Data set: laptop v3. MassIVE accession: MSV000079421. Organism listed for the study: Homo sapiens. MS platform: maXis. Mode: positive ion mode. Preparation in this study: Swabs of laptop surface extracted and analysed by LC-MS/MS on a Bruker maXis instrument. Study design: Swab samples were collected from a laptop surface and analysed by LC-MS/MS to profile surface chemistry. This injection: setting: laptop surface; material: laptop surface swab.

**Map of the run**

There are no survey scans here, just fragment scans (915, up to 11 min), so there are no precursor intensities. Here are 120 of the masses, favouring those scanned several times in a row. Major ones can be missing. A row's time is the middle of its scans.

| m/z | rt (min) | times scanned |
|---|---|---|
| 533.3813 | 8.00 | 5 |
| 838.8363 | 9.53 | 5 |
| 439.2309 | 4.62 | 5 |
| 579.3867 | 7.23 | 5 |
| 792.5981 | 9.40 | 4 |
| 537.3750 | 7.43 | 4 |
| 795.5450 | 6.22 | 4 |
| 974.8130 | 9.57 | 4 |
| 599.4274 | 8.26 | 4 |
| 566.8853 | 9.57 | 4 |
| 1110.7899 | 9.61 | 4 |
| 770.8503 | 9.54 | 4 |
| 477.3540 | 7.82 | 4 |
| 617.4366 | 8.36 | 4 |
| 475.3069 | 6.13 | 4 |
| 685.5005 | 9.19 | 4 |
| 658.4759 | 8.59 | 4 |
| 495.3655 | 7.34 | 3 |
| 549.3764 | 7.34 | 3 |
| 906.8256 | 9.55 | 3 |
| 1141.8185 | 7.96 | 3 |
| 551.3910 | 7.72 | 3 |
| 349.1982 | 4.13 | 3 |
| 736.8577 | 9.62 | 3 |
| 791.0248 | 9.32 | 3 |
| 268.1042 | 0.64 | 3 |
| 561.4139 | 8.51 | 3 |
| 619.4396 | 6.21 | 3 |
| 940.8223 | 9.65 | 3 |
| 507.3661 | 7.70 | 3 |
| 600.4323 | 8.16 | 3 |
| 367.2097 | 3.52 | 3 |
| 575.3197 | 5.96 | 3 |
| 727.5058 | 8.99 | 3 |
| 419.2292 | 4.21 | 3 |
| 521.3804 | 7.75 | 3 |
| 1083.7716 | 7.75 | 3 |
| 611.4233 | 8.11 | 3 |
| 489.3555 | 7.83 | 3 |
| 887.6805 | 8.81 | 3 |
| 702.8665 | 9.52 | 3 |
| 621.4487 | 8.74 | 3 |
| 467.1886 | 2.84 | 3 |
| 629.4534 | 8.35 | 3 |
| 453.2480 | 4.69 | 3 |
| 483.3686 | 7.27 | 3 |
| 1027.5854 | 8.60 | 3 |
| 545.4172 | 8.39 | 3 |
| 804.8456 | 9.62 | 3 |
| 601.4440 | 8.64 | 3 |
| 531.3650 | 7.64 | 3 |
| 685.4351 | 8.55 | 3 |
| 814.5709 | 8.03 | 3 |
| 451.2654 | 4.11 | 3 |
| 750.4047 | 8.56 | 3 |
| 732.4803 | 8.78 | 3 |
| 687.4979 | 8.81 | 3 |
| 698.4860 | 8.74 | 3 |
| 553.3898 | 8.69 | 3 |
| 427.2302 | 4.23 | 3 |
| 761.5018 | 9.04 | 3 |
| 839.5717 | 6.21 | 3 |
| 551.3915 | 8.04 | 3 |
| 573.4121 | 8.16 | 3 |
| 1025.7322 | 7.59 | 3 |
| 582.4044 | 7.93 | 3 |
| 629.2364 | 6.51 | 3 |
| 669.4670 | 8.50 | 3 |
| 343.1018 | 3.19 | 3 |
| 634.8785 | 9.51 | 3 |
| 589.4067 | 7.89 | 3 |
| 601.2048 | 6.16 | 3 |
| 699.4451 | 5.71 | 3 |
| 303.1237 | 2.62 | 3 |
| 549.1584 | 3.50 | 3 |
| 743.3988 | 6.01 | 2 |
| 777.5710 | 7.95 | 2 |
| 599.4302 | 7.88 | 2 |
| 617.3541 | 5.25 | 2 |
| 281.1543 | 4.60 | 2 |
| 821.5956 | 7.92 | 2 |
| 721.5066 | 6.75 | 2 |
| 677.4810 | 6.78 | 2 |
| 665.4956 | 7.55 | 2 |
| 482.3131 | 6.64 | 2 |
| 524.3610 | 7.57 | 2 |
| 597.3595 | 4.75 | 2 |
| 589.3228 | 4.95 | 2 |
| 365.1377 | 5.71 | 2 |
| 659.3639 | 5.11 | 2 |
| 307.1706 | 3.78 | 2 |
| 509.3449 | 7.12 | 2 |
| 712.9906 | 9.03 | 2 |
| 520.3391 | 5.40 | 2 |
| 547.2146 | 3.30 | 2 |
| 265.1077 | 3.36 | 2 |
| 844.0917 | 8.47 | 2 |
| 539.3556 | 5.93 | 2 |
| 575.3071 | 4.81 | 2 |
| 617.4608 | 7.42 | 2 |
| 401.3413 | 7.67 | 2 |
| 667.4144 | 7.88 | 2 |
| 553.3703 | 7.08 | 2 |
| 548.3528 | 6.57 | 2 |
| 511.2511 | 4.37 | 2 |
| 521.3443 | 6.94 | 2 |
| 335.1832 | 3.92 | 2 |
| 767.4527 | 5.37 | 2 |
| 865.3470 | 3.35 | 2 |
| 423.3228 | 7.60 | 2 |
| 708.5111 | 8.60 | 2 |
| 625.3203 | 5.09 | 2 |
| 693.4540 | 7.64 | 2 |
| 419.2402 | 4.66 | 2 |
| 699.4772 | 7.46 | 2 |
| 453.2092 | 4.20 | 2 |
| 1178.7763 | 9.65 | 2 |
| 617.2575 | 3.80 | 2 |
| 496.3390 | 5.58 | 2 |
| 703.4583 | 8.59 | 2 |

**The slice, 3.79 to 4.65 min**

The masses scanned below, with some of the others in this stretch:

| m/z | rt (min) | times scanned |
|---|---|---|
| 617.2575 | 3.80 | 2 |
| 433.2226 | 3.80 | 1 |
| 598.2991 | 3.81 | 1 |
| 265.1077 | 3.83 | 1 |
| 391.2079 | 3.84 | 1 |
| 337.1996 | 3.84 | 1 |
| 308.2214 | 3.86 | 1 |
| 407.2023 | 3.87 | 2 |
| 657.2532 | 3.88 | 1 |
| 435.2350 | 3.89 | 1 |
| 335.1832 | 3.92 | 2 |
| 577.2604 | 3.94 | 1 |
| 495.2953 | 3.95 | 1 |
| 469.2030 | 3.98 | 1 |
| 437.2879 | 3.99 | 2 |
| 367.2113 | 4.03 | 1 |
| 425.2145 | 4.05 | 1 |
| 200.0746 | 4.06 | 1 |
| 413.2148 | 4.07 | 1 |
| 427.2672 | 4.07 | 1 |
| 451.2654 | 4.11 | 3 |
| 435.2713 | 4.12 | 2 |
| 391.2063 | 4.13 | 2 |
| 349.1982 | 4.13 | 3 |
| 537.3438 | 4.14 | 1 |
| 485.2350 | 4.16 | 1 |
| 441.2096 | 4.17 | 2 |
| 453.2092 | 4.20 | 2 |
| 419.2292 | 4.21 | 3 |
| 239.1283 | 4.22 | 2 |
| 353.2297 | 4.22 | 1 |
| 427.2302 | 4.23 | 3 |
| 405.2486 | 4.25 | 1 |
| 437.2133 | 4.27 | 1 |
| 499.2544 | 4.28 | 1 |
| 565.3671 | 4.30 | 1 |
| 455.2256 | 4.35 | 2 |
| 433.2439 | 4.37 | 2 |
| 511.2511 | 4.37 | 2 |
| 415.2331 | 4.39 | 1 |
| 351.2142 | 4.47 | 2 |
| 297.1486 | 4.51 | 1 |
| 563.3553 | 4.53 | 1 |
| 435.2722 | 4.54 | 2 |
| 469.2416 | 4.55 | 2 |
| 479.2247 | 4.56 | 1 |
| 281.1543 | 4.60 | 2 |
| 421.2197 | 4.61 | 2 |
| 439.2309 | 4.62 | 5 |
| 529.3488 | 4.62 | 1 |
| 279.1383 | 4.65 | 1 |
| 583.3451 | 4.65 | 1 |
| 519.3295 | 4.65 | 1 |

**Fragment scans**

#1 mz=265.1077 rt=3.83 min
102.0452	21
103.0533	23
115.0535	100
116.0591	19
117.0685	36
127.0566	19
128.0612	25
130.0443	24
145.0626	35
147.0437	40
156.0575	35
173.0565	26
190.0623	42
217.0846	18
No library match. No confident formula. Low-mass fragments fit 115.0535 C9H7+.

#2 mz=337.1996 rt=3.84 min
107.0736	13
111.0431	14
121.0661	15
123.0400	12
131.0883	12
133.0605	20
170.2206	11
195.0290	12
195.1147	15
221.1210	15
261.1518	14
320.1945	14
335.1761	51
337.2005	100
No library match. No confident formula.

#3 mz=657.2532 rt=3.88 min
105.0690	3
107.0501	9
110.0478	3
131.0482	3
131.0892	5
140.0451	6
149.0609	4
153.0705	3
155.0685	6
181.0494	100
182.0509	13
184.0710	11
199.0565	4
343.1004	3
Tentative composition C34H41O13+.
Assigned peaks:
- 107.0501 = C7H7O+
- 181.0494 = C9H9O4+

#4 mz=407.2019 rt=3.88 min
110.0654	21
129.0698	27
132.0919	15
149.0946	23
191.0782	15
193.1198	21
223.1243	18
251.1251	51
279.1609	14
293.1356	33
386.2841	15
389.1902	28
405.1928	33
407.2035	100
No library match. No confident formula. Neutral losses: H2O to 389.1902. Low-mass fragments fit 129.0698 C10H9+.

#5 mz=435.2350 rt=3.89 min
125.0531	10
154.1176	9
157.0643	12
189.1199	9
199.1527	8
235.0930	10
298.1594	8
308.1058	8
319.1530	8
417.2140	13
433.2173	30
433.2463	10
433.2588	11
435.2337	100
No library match. No confident formula.

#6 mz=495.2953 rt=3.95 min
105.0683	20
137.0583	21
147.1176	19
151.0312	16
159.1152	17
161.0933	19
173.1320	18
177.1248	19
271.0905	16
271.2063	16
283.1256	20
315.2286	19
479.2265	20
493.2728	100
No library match. No confident formula. Low-mass fragments fit 173.1320 C13H17+, 147.1176 C11H15+.

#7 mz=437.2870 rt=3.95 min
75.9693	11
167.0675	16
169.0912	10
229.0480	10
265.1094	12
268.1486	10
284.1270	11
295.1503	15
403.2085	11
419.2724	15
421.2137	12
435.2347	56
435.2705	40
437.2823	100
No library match. No confident formula.

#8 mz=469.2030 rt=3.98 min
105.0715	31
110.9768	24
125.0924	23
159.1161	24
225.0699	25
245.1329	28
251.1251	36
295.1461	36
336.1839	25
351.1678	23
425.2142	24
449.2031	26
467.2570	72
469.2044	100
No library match. No confident formula. Neutral losses: CO2 to 425.2142. Low-mass fragments fit 159.1161 C12H15+.

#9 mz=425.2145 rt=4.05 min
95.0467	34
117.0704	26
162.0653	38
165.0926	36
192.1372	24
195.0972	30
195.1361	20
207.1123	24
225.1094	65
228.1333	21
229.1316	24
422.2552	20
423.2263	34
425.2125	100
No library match. No confident formula. Low-mass fragments fit 117.0704 C9H9+.

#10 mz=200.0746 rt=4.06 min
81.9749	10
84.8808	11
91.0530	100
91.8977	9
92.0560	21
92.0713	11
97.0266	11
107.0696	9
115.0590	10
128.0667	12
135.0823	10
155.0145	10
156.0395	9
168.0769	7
Ion formula C9H14NO2S+; adduct and structure open. A better scan would help confirm this.

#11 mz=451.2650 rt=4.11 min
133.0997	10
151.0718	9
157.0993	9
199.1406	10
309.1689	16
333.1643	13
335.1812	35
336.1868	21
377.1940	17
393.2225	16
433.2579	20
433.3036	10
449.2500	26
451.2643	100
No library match. Candidate ion formulas, none certain: C20H39N2O9+, score 0.38.

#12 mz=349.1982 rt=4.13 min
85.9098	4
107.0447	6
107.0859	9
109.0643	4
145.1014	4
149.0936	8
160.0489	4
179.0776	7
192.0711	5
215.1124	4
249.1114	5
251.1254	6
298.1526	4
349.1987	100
Tentative composition C18H30NaO5+. The call may need more than this one scan.

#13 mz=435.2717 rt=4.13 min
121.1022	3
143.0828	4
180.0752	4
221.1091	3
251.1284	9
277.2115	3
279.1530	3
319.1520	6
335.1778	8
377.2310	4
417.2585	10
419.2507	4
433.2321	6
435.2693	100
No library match. No confident formula.

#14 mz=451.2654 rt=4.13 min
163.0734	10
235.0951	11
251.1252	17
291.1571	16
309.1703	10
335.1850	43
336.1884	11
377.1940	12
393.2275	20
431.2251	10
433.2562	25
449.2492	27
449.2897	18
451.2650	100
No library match. No confident formula. Neutral losses: H2O to 433.2562.

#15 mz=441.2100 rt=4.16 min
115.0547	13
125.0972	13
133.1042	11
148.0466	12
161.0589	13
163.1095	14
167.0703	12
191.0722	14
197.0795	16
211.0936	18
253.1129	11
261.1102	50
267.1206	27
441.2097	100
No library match. No confident formula. Low-mass fragments fit 115.0547 C9H7+.

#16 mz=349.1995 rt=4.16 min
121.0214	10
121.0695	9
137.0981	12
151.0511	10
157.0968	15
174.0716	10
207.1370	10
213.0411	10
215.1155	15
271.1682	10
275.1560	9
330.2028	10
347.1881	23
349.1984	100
Tentative composition C20H29O5+. A better scan would help confirm this.

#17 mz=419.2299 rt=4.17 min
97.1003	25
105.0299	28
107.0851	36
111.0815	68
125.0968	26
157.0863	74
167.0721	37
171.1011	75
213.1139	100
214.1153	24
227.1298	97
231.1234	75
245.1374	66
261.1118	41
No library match. No confident formula. Low-mass fragments fit 157.0863 C8H13O3+, 125.0968 C8H13O+, 107.0851 C8H11+, 97.1003 C7H13+.

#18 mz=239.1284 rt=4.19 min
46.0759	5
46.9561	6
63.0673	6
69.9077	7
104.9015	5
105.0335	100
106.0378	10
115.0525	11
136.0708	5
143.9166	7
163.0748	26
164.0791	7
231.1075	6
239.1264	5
Ion C13H19O4+, likely [M+H]+ of C13H18O4; structure open. Class: Benzene and substituted derivatives. A better scan would help confirm this.
Assigned peaks:
- 105.0335 = C7H5O+
- 163.0748 = C10H11O2+ (loss of C3H8O2)
- 239.1264 = precursor
Candidates for C13H18O4 [M+H]+, with the chance of each:
- 0.06 1-(2-hydroxypropoxy)propan-2-yl benzoate, CC(O)COCC(C)OC(=O)c1ccccc1
- 0.05 2-(2-hydroxypropoxy)propyl benzoate, CC(O)COC(C)COC(=O)c1ccccc1
- 0.04 3-(3-hydroxypropoxy)propyl benzoate, O=C(OCCCOCCCO)c1ccccc1
- 0.85 none of these

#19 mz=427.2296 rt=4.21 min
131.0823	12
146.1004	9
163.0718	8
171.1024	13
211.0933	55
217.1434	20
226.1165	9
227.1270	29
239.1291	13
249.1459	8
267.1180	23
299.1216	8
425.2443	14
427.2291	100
Tentative composition C20H36NaO8+. This ion alone may not settle the call.

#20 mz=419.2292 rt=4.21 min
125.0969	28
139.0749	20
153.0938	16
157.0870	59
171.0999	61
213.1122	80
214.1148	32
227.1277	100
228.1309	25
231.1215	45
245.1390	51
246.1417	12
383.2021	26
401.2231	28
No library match. No confident formula. Low-mass fragments fit 125.0969 C8H13O+.

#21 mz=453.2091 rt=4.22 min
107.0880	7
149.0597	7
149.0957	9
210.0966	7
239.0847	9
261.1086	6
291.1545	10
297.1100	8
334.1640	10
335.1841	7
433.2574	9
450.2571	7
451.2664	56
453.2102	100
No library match. No confident formula. Neutral losses: C6H10O5 to 291.1545.

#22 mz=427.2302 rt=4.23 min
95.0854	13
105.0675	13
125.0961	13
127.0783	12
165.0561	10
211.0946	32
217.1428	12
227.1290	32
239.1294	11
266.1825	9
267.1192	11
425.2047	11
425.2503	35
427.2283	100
Tentative composition C20H36NaO8+. This ion alone may not settle the call.

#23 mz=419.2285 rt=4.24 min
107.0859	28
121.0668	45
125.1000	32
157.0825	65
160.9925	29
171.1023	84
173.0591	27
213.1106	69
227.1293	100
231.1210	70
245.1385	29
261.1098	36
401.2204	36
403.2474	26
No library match. No confident formula. Low-mass fragments fit 171.1023 C9H15O3+, 107.0859 C8H11+.

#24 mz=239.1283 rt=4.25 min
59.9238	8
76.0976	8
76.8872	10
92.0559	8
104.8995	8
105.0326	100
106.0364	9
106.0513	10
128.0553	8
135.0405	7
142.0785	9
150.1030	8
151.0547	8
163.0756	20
Ion C13H19O4+, likely [M+H]+ of C13H18O4; structure open. Class: Benzene and substituted derivatives.
Assigned peaks:
- 105.0326 = C7H5O+
- 151.0547 = C12H7+
- 163.0756 = C10H11O2+ (loss of C3H8O2)

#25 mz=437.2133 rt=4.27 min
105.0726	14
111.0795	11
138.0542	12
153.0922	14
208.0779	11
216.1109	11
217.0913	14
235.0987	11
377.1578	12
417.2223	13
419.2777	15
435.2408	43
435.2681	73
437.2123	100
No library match. No confident formula.

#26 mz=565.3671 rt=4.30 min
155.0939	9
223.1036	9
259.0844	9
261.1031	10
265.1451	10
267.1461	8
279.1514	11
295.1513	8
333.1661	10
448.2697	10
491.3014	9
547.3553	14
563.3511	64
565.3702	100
Tentative composition C31H53N2O5S+.
Assigned peaks:
- 223.1036 = C12H17NOS+•
- 259.0844 = C14H13NO4+•
- 261.1031 = C17H13N2O+
- 265.1451 = C12H25O4S+
- 267.1461 = C14H21NO4+•
- 279.1514 = C15H23N2OS+
- 295.1513 = C20H23S+
- 547.3553 = C31H51N2O4S+ (loss of H2O)
- 565.3702 = precursor

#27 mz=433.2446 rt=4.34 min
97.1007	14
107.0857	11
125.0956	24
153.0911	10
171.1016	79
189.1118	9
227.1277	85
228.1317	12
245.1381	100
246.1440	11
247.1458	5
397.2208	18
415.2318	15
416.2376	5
Tentative composition C21H37O9+.
Assigned peaks:
- 97.1007 = C7H13+
- 107.0857 = C8H11+
- 125.0956 = C8H13O+
- 153.0911 = C9H13O2+
- 171.1016 = C9H15O3+
- 189.1118 = C9H17O4+
- 227.1277 = C12H19O4+
- 245.1381 = C12H21O5+
- 397.2208 = C21H33O7+ (loss of 2 H2O)
- 415.2318 = C21H35O8+ (loss of H2O)

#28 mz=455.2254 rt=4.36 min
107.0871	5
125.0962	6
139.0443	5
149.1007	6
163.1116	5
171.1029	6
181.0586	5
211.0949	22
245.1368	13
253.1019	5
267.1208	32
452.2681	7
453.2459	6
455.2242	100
Tentative composition C21H36NaO9+.
Assigned peaks:
- 125.0962 = C8H13O+
- 163.1116 = C11H15O+
- 211.0949 = C9H16NaO4+
- 455.2242 = precursor

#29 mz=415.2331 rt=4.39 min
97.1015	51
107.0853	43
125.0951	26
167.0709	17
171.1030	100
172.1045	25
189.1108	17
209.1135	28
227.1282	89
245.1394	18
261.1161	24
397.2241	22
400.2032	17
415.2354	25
Tentative composition C21H35O8+.

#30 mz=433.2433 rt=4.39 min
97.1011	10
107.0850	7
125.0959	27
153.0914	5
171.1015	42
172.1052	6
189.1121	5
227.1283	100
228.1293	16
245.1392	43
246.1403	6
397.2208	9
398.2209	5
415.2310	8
Tentative composition C21H37O9+.
Assigned peaks:
- 97.1011 = C7H13+
- 107.0850 = C8H11+
- 125.0959 = C8H13O+
- 153.0914 = C9H13O2+
- 171.1015 = C9H15O3+
- 189.1121 = C9H17O4+
- 227.1283 = C12H19O4+
- 245.1392 = C12H21O5+
- 397.2208 = C21H33O7+ (loss of 2 H2O)
- 415.2310 = C21H35O8+ (loss of H2O)

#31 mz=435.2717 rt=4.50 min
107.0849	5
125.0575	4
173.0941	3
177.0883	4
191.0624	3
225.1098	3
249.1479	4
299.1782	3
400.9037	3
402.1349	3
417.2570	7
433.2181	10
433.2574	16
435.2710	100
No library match. No confident formula. Low-mass fragments fit 107.0849 C8H11+.

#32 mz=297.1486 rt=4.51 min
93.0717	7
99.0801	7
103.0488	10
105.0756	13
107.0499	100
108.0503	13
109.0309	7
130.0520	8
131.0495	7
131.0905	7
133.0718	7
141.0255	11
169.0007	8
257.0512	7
Ion C19H21O3+, likely [M+H]+ of C19H20O3; structure open.
Assigned peaks:
- 99.0801 = C6H11O+
- 107.0499 = C7H7O+
- 131.0495 = C9H7O+

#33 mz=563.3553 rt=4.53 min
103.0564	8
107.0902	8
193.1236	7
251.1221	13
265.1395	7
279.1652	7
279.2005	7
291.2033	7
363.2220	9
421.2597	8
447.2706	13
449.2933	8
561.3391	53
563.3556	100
Tentative composition C30H52NaO8+. A better scan would help confirm this.

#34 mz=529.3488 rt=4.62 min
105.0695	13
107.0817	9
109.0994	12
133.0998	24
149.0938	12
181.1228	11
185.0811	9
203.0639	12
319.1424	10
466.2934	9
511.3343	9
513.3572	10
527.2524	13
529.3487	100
Tentative composition C30H50NaO6+.

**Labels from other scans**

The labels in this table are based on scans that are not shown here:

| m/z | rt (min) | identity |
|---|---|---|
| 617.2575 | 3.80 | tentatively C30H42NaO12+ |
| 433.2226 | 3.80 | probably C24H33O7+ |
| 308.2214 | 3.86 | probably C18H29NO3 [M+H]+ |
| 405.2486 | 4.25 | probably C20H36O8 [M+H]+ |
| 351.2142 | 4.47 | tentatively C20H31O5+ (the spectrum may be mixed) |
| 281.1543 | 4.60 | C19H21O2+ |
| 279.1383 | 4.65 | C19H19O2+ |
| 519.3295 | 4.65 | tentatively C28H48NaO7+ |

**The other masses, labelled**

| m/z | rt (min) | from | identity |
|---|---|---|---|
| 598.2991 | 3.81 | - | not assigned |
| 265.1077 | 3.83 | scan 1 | not assigned |
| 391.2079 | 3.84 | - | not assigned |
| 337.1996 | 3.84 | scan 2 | not assigned |
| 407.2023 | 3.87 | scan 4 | not assigned |
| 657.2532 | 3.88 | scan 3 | tentatively C34H41O13+ |
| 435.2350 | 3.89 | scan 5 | not assigned |
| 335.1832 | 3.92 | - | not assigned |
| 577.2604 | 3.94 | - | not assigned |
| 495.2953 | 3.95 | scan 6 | not assigned |
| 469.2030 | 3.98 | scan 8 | not assigned |
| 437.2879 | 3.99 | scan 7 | not assigned |
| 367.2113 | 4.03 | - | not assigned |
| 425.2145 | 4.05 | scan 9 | not assigned |
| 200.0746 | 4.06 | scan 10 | probably C9H14NO2S+ |
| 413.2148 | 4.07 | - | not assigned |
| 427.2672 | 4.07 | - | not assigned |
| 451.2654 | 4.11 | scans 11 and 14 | not assigned |
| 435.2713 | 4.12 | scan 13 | not assigned |
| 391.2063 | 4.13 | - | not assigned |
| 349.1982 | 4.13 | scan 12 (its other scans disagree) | tentatively C18H30NaO5+ |
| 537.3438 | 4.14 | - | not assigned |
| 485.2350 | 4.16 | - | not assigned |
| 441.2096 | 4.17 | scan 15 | not assigned |
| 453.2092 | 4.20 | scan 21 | not assigned |
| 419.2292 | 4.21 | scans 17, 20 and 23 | not assigned |
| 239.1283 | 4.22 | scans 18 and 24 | probably C13H18O4 [M+H]+ |
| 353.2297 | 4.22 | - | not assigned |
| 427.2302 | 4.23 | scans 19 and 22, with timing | probably [M+Na]+ of the molecule that gives 405.2486 (C20H36O8) |
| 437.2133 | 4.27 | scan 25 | not assigned |
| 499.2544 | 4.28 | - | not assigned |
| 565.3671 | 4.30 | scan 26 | tentatively C31H53N2O5S+ |
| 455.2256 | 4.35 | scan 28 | tentatively C21H36NaO9+ |
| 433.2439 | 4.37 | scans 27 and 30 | tentatively C21H37O9+ |
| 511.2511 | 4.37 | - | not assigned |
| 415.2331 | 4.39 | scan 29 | tentatively C21H35O8+ |
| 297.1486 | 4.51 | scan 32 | probably C19H20O3 [M+H]+ |
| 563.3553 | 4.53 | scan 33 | tentatively C30H52NaO8+ |
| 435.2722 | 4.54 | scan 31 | not assigned |
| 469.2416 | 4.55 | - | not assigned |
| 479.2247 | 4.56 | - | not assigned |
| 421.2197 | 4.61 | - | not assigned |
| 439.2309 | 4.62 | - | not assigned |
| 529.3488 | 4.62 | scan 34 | tentatively C30H50NaO6+ |
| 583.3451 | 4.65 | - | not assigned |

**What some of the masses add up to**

- At 4.25 min, 2 masses probably come from one molecule, C20H36O8: 405.2486 [M+H]+ and 427.2302 [M+Na]+.